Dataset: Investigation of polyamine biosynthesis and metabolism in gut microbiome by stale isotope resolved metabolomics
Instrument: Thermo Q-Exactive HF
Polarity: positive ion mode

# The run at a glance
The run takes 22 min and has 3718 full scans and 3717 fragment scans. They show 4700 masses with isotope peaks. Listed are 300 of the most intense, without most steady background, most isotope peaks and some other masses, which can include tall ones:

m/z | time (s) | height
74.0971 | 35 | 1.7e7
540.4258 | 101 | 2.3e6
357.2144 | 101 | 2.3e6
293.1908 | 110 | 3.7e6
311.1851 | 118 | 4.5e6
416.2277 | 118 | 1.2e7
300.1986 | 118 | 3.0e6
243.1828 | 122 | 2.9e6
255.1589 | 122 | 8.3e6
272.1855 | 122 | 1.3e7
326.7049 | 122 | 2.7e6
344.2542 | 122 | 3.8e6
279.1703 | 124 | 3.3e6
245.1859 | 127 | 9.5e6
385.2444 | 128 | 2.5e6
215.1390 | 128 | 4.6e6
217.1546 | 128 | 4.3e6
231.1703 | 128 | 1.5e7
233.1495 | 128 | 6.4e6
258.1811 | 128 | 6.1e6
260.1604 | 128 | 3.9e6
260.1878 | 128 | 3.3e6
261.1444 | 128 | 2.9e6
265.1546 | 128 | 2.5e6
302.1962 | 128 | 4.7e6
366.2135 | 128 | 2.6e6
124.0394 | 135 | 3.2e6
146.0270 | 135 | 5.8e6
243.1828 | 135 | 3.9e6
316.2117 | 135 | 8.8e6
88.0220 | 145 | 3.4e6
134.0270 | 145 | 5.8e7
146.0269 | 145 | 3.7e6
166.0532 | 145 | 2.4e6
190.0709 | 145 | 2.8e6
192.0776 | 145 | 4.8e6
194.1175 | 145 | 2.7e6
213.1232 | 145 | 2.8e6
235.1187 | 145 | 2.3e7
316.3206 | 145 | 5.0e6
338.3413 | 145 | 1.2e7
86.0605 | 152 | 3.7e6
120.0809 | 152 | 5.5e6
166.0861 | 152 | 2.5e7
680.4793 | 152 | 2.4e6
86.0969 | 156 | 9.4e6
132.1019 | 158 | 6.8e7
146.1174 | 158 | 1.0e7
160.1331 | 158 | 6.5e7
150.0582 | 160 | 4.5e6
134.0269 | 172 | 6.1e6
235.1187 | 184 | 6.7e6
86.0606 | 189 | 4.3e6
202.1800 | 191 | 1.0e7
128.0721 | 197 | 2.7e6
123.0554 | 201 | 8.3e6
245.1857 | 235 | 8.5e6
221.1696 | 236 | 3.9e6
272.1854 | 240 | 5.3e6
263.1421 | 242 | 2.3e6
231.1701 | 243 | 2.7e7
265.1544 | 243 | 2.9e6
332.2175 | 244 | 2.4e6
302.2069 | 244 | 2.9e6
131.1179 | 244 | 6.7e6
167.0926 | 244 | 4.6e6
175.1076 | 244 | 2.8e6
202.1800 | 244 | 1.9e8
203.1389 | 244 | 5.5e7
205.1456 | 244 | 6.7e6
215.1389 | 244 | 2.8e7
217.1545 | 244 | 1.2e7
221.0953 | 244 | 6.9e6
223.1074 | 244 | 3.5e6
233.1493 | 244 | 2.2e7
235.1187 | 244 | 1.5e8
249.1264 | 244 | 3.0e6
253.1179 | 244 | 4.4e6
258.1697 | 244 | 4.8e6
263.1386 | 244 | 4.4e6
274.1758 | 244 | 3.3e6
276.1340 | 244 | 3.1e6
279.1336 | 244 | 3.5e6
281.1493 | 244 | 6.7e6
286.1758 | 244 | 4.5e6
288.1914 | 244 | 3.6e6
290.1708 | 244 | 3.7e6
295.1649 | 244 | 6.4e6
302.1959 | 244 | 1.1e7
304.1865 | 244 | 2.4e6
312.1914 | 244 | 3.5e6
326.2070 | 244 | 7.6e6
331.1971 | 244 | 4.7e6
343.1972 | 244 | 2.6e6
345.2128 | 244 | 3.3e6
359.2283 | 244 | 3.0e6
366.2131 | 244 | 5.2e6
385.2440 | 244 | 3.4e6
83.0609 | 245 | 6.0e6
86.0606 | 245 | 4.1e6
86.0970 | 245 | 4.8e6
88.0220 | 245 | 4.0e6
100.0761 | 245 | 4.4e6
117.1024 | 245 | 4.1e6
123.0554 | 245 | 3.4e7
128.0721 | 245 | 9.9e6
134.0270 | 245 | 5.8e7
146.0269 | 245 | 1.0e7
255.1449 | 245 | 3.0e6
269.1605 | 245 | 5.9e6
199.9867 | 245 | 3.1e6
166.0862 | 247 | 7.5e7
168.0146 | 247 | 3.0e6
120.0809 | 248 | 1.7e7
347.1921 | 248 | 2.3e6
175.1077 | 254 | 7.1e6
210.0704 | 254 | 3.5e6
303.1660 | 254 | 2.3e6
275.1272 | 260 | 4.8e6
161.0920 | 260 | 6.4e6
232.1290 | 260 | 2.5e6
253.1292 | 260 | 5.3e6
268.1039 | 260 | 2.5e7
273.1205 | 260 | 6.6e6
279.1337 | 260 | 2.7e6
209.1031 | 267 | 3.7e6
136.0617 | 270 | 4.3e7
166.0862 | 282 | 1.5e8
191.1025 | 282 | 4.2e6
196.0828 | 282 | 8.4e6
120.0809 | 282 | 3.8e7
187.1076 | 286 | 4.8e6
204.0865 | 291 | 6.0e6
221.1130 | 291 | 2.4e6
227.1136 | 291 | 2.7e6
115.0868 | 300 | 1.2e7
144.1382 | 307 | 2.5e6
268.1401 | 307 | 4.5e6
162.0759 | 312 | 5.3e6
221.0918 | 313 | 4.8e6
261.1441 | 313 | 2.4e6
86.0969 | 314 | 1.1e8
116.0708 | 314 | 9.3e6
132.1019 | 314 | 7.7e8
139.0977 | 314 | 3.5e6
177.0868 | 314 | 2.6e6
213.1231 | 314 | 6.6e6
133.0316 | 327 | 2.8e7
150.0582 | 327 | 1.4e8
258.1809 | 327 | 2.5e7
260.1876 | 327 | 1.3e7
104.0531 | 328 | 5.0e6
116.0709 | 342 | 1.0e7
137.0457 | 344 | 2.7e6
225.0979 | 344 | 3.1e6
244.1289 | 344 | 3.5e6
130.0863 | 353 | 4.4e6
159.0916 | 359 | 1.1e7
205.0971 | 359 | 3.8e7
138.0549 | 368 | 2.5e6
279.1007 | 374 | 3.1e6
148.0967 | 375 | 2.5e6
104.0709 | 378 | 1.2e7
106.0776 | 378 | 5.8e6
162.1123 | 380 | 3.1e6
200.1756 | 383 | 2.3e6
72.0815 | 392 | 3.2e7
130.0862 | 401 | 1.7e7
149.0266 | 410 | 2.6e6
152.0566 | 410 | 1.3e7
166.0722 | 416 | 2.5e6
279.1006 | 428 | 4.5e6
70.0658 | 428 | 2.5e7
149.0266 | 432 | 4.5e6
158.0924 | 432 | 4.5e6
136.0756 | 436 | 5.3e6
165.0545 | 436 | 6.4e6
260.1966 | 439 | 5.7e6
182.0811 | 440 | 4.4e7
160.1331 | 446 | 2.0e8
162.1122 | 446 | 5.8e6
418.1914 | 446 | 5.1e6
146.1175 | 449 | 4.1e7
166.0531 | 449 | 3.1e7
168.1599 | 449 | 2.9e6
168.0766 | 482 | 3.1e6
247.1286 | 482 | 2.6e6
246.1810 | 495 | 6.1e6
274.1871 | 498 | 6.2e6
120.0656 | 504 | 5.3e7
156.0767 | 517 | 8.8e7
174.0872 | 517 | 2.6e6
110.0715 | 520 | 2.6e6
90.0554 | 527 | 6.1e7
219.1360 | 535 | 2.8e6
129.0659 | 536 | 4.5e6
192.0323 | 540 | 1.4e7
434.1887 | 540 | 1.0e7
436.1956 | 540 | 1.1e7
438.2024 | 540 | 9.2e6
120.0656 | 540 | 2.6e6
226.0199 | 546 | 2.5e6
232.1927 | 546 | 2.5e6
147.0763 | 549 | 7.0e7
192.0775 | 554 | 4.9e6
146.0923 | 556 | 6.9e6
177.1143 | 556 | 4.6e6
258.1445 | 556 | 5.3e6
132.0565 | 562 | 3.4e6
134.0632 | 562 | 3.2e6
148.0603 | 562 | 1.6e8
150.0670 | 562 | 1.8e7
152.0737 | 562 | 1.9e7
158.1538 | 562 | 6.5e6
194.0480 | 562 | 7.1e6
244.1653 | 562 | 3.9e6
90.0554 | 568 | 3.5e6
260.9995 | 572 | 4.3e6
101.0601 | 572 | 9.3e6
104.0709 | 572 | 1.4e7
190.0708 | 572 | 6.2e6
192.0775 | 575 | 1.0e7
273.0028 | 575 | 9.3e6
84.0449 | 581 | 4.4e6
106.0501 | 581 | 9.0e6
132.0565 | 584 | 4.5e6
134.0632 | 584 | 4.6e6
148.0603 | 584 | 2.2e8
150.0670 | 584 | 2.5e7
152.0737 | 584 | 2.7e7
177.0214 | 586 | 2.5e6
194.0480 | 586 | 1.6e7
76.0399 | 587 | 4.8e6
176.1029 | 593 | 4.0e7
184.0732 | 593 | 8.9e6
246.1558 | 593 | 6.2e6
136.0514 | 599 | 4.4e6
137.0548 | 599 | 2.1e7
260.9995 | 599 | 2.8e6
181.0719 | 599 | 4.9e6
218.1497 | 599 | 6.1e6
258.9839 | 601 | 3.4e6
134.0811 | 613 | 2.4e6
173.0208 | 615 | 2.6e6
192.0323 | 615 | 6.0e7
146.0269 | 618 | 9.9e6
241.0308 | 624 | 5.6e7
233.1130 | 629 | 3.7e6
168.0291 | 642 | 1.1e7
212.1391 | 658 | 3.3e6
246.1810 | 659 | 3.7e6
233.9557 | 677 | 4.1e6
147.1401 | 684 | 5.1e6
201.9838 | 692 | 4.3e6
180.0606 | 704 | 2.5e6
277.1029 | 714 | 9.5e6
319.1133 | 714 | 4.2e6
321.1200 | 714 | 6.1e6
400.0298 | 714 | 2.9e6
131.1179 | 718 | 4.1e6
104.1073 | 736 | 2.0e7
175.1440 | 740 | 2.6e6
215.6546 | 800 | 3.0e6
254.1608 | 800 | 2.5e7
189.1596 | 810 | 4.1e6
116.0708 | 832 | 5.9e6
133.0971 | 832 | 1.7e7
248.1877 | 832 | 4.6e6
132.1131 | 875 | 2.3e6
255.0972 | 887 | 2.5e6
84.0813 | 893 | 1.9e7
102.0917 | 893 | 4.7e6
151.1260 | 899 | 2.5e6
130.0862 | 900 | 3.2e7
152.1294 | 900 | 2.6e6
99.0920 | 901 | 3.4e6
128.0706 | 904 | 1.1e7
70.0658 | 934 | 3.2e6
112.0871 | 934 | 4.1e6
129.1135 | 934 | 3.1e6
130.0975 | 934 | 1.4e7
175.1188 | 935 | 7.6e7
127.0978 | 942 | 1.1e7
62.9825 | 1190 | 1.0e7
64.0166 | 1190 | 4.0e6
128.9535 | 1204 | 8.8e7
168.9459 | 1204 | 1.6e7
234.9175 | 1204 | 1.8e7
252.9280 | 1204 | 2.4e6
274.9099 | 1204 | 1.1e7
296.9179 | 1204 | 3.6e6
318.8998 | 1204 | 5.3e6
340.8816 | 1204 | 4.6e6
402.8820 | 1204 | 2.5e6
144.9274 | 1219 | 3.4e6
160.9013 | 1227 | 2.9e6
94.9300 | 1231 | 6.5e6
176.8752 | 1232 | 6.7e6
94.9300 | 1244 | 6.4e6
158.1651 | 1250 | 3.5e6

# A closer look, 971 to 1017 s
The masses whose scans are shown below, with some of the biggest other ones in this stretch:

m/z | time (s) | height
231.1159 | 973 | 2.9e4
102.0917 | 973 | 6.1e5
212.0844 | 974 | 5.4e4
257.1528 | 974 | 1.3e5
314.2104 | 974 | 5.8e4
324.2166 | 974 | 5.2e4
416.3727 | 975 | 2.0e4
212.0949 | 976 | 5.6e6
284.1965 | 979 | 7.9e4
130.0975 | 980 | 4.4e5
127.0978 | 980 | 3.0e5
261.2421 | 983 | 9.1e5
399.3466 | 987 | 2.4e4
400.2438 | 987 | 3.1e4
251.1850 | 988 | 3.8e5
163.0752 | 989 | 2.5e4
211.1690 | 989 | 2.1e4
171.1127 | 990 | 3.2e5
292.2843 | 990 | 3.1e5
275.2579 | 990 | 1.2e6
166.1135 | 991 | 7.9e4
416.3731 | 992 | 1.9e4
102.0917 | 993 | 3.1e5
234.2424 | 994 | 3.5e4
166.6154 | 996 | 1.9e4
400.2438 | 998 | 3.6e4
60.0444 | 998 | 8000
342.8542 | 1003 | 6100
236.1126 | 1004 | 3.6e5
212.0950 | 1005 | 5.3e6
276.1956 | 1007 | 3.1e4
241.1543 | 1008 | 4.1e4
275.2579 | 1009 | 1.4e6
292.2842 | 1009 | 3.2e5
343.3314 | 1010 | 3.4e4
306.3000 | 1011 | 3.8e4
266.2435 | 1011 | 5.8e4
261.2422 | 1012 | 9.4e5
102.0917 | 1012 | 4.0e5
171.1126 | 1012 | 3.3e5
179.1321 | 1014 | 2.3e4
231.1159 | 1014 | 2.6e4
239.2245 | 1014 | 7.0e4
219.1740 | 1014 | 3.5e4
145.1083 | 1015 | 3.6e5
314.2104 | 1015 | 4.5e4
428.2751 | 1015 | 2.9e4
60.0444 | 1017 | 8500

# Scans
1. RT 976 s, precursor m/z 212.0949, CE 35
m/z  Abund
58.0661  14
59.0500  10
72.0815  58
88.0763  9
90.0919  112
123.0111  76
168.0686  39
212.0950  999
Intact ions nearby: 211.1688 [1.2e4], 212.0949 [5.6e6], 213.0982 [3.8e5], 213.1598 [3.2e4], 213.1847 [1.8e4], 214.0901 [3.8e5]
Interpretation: The ion is C7H18NO4S+. Confidence 1.00. Class: Organic sulfonic acids and derivatives.
Annotated peaks: m/z 212.0950 precursor; m/z 168.0686 C5H14NO3S+ (loss of C2H4O); m/z 123.0111 C3H7O3S+ (loss of C4H11NO); m/z 90.0919 C4H12NO+ (loss of C3H6O3S); m/z 88.0763 C4H10NO+ (loss of C3H8O3S); m/z 72.0815 C4H10N+ (loss of C3H8O4S); m/z 59.0500 C3H7O+ (loss of C4H11NO3S); m/z 58.0661 C3H8N+ (loss of C4H10O4S)

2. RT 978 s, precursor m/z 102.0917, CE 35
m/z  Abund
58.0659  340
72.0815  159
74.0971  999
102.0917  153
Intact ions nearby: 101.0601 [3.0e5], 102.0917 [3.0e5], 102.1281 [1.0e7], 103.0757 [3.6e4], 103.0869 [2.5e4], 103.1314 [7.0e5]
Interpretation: The ion is C5H12NO+. Confidence 0.94.
Annotated peaks: m/z 102.0917 precursor; m/z 74.0971 C4H12N+ (loss of CO); m/z 72.0815 C4H10N+ (loss of CH2O); m/z 58.0659 C3H8N+ (loss of C2H4O)

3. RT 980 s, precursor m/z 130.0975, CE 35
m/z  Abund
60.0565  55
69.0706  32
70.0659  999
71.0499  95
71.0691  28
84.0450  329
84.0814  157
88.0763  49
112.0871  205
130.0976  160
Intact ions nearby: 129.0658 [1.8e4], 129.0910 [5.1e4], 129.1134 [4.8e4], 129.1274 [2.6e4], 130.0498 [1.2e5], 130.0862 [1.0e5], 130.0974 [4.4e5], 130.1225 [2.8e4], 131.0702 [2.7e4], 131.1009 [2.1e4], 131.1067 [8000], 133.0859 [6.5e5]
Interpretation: The ion is C5H12N3O+. May be an in-source fragment. Confidence 1.00.
Annotated peaks: m/z 130.0976 precursor; m/z 112.0871 C5H10N3+ (loss of H2O); m/z 88.0763 C4H10NO+ (loss of CH2N2); m/z 84.0450 C4H6NO+ (loss of CH6N2); m/z 71.0499 C4H7O+ (loss of CH5N3); m/z 70.0659 C4H8N+ (loss of CH4N2O)

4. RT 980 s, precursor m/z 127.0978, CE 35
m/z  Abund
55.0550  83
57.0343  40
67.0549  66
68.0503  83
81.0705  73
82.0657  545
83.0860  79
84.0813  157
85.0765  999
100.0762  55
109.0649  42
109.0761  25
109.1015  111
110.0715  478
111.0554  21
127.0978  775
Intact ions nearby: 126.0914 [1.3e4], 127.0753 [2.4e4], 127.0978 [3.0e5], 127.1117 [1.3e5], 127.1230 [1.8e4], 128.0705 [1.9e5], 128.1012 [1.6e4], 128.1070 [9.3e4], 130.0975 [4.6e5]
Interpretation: The ion is C5H11N4+. Confidence 0.97.
Ranked candidates for C5H10N4 [M+H]+: 2-(3-cyanopropyl)guanidine, N#CCCCN=C(N)N, p=0.17; 5-methyl-3,4-dihydropyrazole-2-carboximidamide, CC1=NN(C(=N)N)CC1, p=0.08; 5-methyl-4,5-dihydropyrimidine-2,6-diamine, CC1CN=C(N)N=C1N, p=0.03; not listed, p=0.72
Annotated peaks: m/z 127.0978 precursor; m/z 110.0715 C5H8N3+ (loss of NH3); m/z 85.0765 C4H9N2+ (loss of CH2N2); m/z 68.0503 C4H6N+ (loss of CH5N3)

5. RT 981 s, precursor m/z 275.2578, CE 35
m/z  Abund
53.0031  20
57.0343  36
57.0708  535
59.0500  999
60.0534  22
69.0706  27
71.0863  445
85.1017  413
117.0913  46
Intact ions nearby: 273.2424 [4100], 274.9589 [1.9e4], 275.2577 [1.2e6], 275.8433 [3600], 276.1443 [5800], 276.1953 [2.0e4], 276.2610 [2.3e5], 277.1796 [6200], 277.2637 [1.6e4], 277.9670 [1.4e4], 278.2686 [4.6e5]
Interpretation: Likely formula C16H34O3 ([M+H]+, ion C16H35O3+). Confidence 0.99.
Ranked candidates for C16H34O3 [M+H]+: 1-(1-decoxypropan-2-yloxy)propan-2-ol, CCCCCCCCCCOCC(C)OCC(C)O, p=0.11; CC(C)CCCC(C)CCOCC(C)OCC(C)O (in silico), p=0.08; not listed, p=0.81
Annotated peaks: m/z 117.0913 C6H13O2+ (loss of C10H22O); m/z 85.1017 C6H13+ (loss of C10H22O3); m/z 71.0863 C5H11+; m/z 59.0500 C3H7O+; m/z 57.0708 C4H9+

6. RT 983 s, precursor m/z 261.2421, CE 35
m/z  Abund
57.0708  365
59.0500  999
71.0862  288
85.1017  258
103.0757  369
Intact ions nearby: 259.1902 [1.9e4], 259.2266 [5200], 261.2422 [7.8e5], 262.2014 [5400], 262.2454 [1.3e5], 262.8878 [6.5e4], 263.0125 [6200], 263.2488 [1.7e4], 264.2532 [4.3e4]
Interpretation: Likely formula C15H32O3 ([M+H]+, ion C15H33O3+). Confidence 0.97. Class: Organooxygen compounds.
Ranked candidates for C15H32O3 [M+H]+: 1-[2-(2-methoxyethoxy)ethoxy]decane, CCCCCCCCCCOCCOCCOC, p=0.41; not listed, p=0.59
Annotated peaks: m/z 103.0757 C5H11O2+ (loss of C10H22O); m/z 85.1017 C6H13+ (loss of C9H20O3); m/z 71.0862 C5H11+ (loss of C10H22O3); m/z 59.0500 C3H7O+; m/z 57.0708 C4H9+

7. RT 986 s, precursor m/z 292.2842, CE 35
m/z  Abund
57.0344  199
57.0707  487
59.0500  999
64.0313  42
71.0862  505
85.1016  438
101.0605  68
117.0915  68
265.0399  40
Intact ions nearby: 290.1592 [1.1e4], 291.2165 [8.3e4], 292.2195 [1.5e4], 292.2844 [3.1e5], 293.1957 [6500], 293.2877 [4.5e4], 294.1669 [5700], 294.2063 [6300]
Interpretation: Likely formula C16H34O3 ([M+NH4]+, ion C16H38NO3+). Confidence 0.95.
Annotated peaks: m/z 117.0915 C6H13O2+; m/z 101.0605 C5H9O2+; m/z 85.1016 C6H13+; m/z 71.0862 C5H11+; m/z 59.0500 C3H7O+; m/z 57.0707 C4H9+; m/z 57.0344 C3H5O+

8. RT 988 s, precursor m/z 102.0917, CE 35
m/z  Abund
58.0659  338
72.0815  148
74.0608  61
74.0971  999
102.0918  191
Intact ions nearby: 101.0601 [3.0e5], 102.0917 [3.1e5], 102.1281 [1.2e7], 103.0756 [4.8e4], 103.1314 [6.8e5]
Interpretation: The ion is C5H12NO+. Confidence 0.94.
Annotated peaks: m/z 102.0918 precursor; m/z 74.0971 C4H12N+ (loss of CO); m/z 74.0608 C3H8NO+ (loss of C2H4); m/z 72.0815 C4H10N+ (loss of CH2O); m/z 58.0659 C3H8N+ (loss of C2H4O)

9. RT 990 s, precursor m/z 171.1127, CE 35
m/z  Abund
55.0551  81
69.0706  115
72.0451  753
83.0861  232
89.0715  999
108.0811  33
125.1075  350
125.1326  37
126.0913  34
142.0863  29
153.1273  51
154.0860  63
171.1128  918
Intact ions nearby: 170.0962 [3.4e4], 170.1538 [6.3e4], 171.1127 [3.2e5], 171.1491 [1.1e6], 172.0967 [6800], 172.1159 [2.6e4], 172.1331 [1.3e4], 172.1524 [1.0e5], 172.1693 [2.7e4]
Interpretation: The ion is C8H15N2O2+. Confidence 0.99.
Annotated peaks: m/z 171.1128 precursor; m/z 154.0860 C8H12NO2+ (loss of NH3); m/z 125.1075 C7H13N2+ (loss of CH2O2); m/z 89.0715 C3H9N2O+ (loss of C5H6O); m/z 83.0861 C6H11+ (loss of C2H4N2O2); m/z 72.0451 C3H6NO+ (loss of C5H9NO); m/z 69.0706 C5H9+ (loss of C3H6N2O2); m/z 55.0551 C4H7+ (loss of C4H8N2O2)

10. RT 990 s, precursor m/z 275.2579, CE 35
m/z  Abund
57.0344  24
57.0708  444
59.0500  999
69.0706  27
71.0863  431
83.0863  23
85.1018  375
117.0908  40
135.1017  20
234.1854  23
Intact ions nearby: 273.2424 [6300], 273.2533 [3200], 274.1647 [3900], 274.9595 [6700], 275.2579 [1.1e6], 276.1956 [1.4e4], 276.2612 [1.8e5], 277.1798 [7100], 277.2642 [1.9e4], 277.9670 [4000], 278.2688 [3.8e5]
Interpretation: Likely formula C16H34O3 ([M+H]+, ion C16H35O3+). Confidence 0.99.
Ranked candidates for C16H34O3 [M+H]+: 1-(1-decoxypropan-2-yloxy)propan-2-ol, CCCCCCCCCCOCC(C)OCC(C)O, p=0.11; CC(C)CCCC(C)CCOCC(C)OCC(C)O (in silico), p=0.08; not listed, p=0.81
Annotated peaks: m/z 85.1018 C6H13+ (loss of C10H22O3); m/z 71.0863 C5H11+; m/z 59.0500 C3H7O+; m/z 57.0708 C4H9+

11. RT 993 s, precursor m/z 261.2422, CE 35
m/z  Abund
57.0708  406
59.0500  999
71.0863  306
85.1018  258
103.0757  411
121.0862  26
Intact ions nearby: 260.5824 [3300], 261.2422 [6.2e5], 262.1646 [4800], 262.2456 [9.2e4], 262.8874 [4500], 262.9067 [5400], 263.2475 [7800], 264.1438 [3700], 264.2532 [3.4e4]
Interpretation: Likely formula C15H32O3 ([M+H]+, ion C15H33O3+). Confidence 0.97. Class: Organooxygen compounds.
Ranked candidates for C15H32O3 [M+H]+: 1-[2-(2-methoxyethoxy)ethoxy]decane, CCCCCCCCCCOCCOCCOC, p=0.41; not listed, p=0.59
Annotated peaks: m/z 103.0757 C5H11O2+ (loss of C10H22O); m/z 85.1018 C6H13+ (loss of C9H20O3); m/z 71.0863 C5H11+ (loss of C10H22O3); m/z 59.0500 C3H7O+; m/z 57.0708 C4H9+

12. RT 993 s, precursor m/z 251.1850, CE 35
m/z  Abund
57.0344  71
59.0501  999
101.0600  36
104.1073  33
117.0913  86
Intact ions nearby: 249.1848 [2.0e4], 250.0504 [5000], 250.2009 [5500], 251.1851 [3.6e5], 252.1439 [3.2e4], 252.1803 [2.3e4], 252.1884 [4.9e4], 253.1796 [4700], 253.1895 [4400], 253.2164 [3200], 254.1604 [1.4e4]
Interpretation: [M+H]+ of C12H26O5; a weak lead is Tetrapropylene glycol, CC(O)COC(C)COC(C)COC(C)CO or something close to it. Confidence 0.51. Class: Organooxygen compounds.
Ranked candidates for C12H26O5 [M+H]+: Tetrapropylene glycol, CC(O)COC(C)COC(C)COC(C)CO, p=0.33; CC(O)COCC(C)OC(C)COCC(C)O, p=0.07; 1-[2-[2-(2-hydroxypropoxy)propoxy]propoxy]propan-2-ol, CC(O)COCC(C)OCC(C)OCC(C)O, p=0.06; 3-[3-[3-(3-hydroxypropoxy)propoxy]propoxy]propan-1-ol, OCCCOCCCOCCCOCCCO, p=0.04; not listed, p=0.50
Annotated peaks: m/z 117.0913 C6H13O2+ (loss of C6H14O3); m/z 59.0501 C3H7O+ (loss of C9H20O4); m/z 57.0344 C3H5O+

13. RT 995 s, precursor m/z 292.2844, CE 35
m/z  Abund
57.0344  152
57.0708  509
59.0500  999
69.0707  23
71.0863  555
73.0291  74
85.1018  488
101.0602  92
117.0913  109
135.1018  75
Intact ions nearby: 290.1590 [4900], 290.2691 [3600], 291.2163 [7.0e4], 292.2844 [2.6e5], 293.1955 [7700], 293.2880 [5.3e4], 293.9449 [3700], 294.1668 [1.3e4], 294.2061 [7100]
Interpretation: Likely formula C16H34O3 ([M+NH4]+, ion C16H38NO3+). Confidence 0.95.
Annotated peaks: m/z 135.1018 C6H15O3+ (loss of C10H23N); m/z 117.0913 C6H13O2+; m/z 101.0602 C5H9O2+; m/z 85.1018 C6H13+; m/z 73.0291 C3H5O2+; m/z 71.0863 C5H11+; m/z 59.0500 C3H7O+; m/z 57.0708 C4H9+; m/z 57.0344 C3H5O+

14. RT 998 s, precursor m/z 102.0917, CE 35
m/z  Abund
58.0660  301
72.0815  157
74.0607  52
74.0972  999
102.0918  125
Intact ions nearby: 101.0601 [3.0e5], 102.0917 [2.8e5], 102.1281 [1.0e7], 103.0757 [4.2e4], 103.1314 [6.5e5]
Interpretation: The ion is C5H12NO+. Confidence 0.94.
Annotated peaks: m/z 102.0918 precursor; m/z 74.0972 C4H12N+ (loss of CO); m/z 74.0607 C3H8NO+ (loss of C2H4); m/z 72.0815 C4H10N+ (loss of CH2O); m/z 58.0660 C3H8N+ (loss of C2H4O)

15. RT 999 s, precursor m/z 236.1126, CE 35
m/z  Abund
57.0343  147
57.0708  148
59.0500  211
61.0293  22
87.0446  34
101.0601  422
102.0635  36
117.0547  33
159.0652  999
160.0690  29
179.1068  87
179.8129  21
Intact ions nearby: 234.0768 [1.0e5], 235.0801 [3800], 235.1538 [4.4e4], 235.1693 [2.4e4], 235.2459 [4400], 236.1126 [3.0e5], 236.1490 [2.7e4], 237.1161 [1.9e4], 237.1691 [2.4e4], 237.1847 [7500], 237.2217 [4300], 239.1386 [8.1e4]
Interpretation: Likely formula C9H14O6 ([M+NH4]+, ion C9H18NO6+). Confidence 0.99.
Ranked candidates for C9H14O6 [M+NH4]+: 1,1-diacetyloxypropan-2-yl acetate, CC(=O)OC(C)C(OC(C)=O)OC(C)=O, p=0.12; triacetin, CC(=O)OCC(COC(C)=O)OC(C)=O, p=0.12; 2-[1,3-bis(oxiran-2-yloxy)propan-2-yloxy]oxirane, C(OC1CO1)C(COC1CO1)OC1CO1, p=0.04; (3-acetyloxy-5-methyl-1,4-dioxan-2-yl) acetate, CC(=O)OC1OCC(C)OC1OC(C)=O, p=0.03; not listed, p=0.69
Annotated peaks: m/z 159.0652 C7H11O4+ (loss of C2H7NO2); m/z 101.0601 C5H9O2+ (loss of C4H9NO4); m/z 59.0500 C3H7O+ (loss of C6H11NO5); m/z 57.0708 C4H9+ (loss of C5H9NO6); m/z 57.0343 C3H5O+ (loss of C6H13NO5)

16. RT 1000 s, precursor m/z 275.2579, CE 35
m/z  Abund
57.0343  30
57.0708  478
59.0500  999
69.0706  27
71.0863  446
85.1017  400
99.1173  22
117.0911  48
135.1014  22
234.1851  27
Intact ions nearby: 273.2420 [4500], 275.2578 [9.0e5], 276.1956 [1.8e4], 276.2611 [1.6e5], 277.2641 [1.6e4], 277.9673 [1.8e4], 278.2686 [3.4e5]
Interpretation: Likely formula C16H34O3 ([M+H]+, ion C16H35O3+). Confidence 0.99.
Ranked candidates for C16H34O3 [M+H]+: 1-(1-decoxypropan-2-yloxy)propan-2-ol, CCCCCCCCCCOCC(C)OCC(C)O, p=0.11; CC(C)CCCC(C)CCOCC(C)OCC(C)O (in silico), p=0.08; not listed, p=0.81
Annotated peaks: m/z 117.0911 C6H13O2+ (loss of C10H22O); m/z 85.1017 C6H13+ (loss of C10H22O3); m/z 71.0863 C5H11+; m/z 59.0500 C3H7O+; m/z 57.0708 C4H9+

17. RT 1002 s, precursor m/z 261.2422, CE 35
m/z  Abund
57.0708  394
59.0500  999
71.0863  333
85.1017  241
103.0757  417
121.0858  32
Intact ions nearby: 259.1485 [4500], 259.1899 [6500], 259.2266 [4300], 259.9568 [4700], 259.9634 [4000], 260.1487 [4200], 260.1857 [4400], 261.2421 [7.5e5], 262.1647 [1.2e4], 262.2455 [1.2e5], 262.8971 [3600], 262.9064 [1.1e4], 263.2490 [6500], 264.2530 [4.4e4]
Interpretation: Likely formula C15H32O3 ([M+H]+, ion C15H33O3+). Confidence 0.97. Class: Organooxygen compounds.
Ranked candidates for C15H32O3 [M+H]+: 1-[2-(2-methoxyethoxy)ethoxy]decane, CCCCCCCCCCOCCOCCOC, p=0.41; not listed, p=0.59
Annotated peaks: m/z 103.0757 C5H11O2+ (loss of C10H22O); m/z 85.1017 C6H13+ (loss of C9H20O3); m/z 71.0863 C5H11+ (loss of C10H22O3); m/z 59.0500 C3H7O+; m/z 57.0708 C4H9+

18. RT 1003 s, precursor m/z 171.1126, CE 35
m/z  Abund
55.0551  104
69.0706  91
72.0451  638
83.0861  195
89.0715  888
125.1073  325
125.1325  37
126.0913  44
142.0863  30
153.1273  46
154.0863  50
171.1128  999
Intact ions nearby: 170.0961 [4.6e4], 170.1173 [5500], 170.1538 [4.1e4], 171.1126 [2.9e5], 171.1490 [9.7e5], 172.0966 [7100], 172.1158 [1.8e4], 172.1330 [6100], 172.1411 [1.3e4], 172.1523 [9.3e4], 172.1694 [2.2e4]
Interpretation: The ion is C8H15N2O2+. Confidence 0.99.
Annotated peaks: m/z 171.1128 precursor; m/z 154.0863 C8H12NO2+ (loss of NH3); m/z 126.0913 C7H12NO+ (loss of CH3NO); m/z 125.1073 C7H13N2+ (loss of CH2O2); m/z 89.0715 C3H9N2O+ (loss of C5H6O); m/z 83.0861 C6H11+ (loss of C2H4N2O2); m/z 72.0451 C3H6NO+ (loss of C5H9NO); m/z 69.0706 C5H9+ (loss of C3H6N2O2); m/z 55.0551 C4H7+ (loss of C4H8N2O2)

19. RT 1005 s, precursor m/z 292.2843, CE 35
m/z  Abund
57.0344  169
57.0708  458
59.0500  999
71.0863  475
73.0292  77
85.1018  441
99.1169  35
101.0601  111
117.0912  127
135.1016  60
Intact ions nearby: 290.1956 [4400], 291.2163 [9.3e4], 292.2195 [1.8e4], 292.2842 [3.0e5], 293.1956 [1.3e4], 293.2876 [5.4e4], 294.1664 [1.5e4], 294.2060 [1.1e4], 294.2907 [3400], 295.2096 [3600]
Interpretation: Likely formula C16H34O3 ([M+NH4]+, ion C16H38NO3+). Confidence 0.95.
Annotated peaks: m/z 135.1016 C6H15O3+ (loss of C10H23N); m/z 117.0912 C6H13O2+; m/z 101.0601 C5H9O2+; m/z 85.1018 C6H13+; m/z 73.0292 C3H5O2+; m/z 71.0863 C5H11+; m/z 59.0500 C3H7O+; m/z 57.0708 C4H9+; m/z 57.0344 C3H5O+

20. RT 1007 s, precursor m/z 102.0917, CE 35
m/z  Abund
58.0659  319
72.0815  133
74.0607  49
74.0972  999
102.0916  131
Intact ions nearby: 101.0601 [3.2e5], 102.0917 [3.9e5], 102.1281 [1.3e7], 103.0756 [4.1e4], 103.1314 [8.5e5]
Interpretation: The ion is C5H12NO+. Confidence 0.94.
Annotated peaks: m/z 102.0916 precursor; m/z 74.0972 C4H12N+ (loss of CO); m/z 74.0607 C3H8NO+ (loss of C2H4); m/z 72.0815 C4H10N+ (loss of CH2O); m/z 58.0659 C3H8N+ (loss of C2H4O)

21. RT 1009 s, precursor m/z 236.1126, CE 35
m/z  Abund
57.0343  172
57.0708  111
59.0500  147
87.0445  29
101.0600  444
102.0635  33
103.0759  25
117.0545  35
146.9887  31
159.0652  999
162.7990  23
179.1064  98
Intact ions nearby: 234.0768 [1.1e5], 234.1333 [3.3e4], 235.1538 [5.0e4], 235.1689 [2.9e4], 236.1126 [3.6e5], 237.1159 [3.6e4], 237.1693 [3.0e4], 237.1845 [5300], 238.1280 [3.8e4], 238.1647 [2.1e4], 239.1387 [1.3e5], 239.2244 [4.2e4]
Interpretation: Likely formula C9H14O6 ([M+NH4]+, ion C9H18NO6+). Confidence 0.99.
Ranked candidates for C9H14O6 [M+NH4]+: 1,1-diacetyloxypropan-2-yl acetate, CC(=O)OC(C)C(OC(C)=O)OC(C)=O, p=0.12; triacetin, CC(=O)OCC(COC(C)=O)OC(C)=O, p=0.12; 2-[1,3-bis(oxiran-2-yloxy)propan-2-yloxy]oxirane, C(OC1CO1)C(COC1CO1)OC1CO1, p=0.04; (3-acetyloxy-5-methyl-1,4-dioxan-2-yl) acetate, CC(=O)OC1OCC(C)OC1OC(C)=O, p=0.03; not listed, p=0.69
Annotated peaks: m/z 159.0652 C7H11O4+ (loss of C2H7NO2); m/z 101.0600 C5H9O2+ (loss of C4H9NO4); m/z 59.0500 C3H7O+ (loss of C6H11NO5); m/z 57.0708 C4H9+ (loss of C5H9NO6); m/z 57.0343 C3H5O+ (loss of C6H13NO5)

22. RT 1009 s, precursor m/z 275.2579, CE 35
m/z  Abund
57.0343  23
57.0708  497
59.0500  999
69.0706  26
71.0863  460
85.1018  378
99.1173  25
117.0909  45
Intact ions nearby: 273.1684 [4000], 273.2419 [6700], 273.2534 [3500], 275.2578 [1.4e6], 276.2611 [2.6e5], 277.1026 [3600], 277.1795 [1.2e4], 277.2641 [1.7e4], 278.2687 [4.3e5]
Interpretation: Likely formula C16H34O3 ([M+H]+, ion C16H35O3+). Confidence 0.99.
Ranked candidates for C16H34O3 [M+H]+: 1-(1-decoxypropan-2-yloxy)propan-2-ol, CCCCCCCCCCOCC(C)OCC(C)O, p=0.11; CC(C)CCCC(C)CCOCC(C)OCC(C)O (in silico), p=0.08; not listed, p=0.81
Annotated peaks: m/z 117.0909 C6H13O2+ (loss of C10H22O); m/z 85.1018 C6H13+ (loss of C10H22O3); m/z 71.0863 C5H11+; m/z 59.0500 C3H7O+; m/z 57.0708 C4H9+

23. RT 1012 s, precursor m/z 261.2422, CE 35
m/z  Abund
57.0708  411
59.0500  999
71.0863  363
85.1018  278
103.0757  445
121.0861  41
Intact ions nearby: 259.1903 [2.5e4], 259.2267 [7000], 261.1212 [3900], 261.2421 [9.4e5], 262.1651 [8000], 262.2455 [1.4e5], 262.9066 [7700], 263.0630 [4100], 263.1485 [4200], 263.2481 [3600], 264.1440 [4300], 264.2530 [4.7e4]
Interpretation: Likely formula C15H32O3 ([M+H]+, ion C15H33O3+). Confidence 0.97. Class: Organooxygen compounds.
Ranked candidates for C15H32O3 [M+H]+: 1-[2-(2-methoxyethoxy)ethoxy]decane, CCCCCCCCCCOCCOCCOC, p=0.41; not listed, p=0.59
Annotated peaks: m/z 121.0861 C5H13O3+ (loss of C10H20); m/z 103.0757 C5H11O2+ (loss of C10H22O); m/z 85.1018 C6H13+ (loss of C9H20O3); m/z 71.0863 C5H11+ (loss of C10H22O3); m/z 59.0500 C3H7O+; m/z 57.0708 C4H9+

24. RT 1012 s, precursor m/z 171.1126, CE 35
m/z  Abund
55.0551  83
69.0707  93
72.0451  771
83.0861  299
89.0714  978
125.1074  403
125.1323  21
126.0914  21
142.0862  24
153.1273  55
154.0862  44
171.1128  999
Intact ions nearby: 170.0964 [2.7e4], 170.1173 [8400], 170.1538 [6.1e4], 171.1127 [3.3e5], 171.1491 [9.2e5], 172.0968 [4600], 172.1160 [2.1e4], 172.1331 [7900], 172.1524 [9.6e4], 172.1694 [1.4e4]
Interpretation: The ion is C8H15N2O2+. Confidence 0.99.
Annotated peaks: m/z 171.1128 precursor; m/z 154.0862 C8H12NO2+ (loss of NH3); m/z 125.1074 C7H13N2+ (loss of CH2O2); m/z 89.0714 C3H9N2O+ (loss of C5H6O); m/z 83.0861 C6H11+ (loss of C2H4N2O2); m/z 72.0451 C3H6NO+ (loss of C5H9NO); m/z 69.0707 C5H9+ (loss of C3H6N2O2); m/z 55.0551 C4H7+ (loss of C4H8N2O2)

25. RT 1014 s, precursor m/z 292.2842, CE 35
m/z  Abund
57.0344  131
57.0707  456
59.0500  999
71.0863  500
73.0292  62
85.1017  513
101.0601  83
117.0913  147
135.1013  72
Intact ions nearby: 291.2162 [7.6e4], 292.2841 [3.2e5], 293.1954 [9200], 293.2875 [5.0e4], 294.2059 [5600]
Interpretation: Likely formula C16H34O3 ([M+NH4]+, ion C16H38NO3+). Confidence 0.95.
Annotated peaks: m/z 135.1013 C6H15O3+ (loss of C10H23N); m/z 117.0913 C6H13O2+; m/z 101.0601 C5H9O2+; m/z 85.1017 C6H13+; m/z 73.0292 C3H5O2+; m/z 71.0863 C5H11+; m/z 59.0500 C3H7O+; m/z 57.0707 C4H9+; m/z 57.0344 C3H5O+

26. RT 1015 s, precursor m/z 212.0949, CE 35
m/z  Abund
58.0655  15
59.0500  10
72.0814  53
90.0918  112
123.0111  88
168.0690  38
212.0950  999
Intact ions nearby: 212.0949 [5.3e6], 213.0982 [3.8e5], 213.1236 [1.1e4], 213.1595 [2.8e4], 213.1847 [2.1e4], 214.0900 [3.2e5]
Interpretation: The ion is C7H18NO4S+. Confidence 1.00. Class: Organic sulfonic acids and derivatives.
Annotated peaks: m/z 212.0950 precursor; m/z 168.0690 C5H14NO3S+ (loss of C2H4O); m/z 123.0111 C3H7O3S+ (loss of C4H11NO); m/z 90.0918 C4H12NO+ (loss of C3H6O3S); m/z 72.0814 C4H10N+ (loss of C3H8O4S); m/z 59.0500 C3H7O+ (loss of C4H11NO3S); m/z 58.0655 C3H8N+ (loss of C4H10O4S)

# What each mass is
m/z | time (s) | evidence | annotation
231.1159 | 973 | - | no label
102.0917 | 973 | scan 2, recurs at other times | C5H12NO+ (perhaps background, or a peak's tail)
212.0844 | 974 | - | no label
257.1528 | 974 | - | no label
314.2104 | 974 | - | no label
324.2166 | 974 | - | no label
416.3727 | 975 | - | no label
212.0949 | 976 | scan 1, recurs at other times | C7H18NO4S+ (perhaps background, or a peak's tail)
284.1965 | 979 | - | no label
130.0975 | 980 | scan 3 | C5H12N3O+
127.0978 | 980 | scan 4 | C5H11N4+
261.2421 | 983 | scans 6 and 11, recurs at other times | probably C15H32O3 [M+H]+ (perhaps background, or a peak's tail)
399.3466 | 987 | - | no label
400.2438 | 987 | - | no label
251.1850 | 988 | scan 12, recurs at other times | tentatively Tetrapropylene glycol or an isomer, C12H26O5 [M+H]+, usually a lab contaminant (perhaps background, or a peak's tail)
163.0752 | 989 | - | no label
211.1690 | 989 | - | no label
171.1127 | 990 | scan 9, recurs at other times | C8H15N2O2+ (perhaps background, or a peak's tail)
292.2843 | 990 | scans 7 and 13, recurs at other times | probably C16H34O3 [M+NH4]+ (perhaps background, or a peak's tail)
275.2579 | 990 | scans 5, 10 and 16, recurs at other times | probably C16H34O3 [M+H]+ (perhaps background, or a peak's tail)
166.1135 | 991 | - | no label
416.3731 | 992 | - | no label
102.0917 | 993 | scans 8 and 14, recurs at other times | C5H12NO+ (perhaps background, or a peak's tail)
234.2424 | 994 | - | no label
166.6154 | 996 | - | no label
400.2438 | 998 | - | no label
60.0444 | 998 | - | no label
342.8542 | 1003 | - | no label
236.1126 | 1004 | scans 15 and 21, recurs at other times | probably C9H14O6 [M+NH4]+ (perhaps background, or a peak's tail)
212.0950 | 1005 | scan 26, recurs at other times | C7H18NO4S+ (perhaps background, or a peak's tail)
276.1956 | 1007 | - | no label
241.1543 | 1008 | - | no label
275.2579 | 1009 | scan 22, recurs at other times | probably C16H34O3 [M+H]+ (perhaps background, or a peak's tail)
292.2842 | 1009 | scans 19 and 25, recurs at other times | probably C16H34O3 [M+NH4]+ (perhaps background, or a peak's tail)
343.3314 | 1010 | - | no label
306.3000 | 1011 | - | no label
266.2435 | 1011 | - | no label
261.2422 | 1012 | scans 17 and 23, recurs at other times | probably C15H32O3 [M+H]+ (perhaps background, or a peak's tail)
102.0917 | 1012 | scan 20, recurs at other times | C5H12NO+ (perhaps background, or a peak's tail)
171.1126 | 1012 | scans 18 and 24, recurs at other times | C8H15N2O2+ (perhaps background, or a peak's tail)
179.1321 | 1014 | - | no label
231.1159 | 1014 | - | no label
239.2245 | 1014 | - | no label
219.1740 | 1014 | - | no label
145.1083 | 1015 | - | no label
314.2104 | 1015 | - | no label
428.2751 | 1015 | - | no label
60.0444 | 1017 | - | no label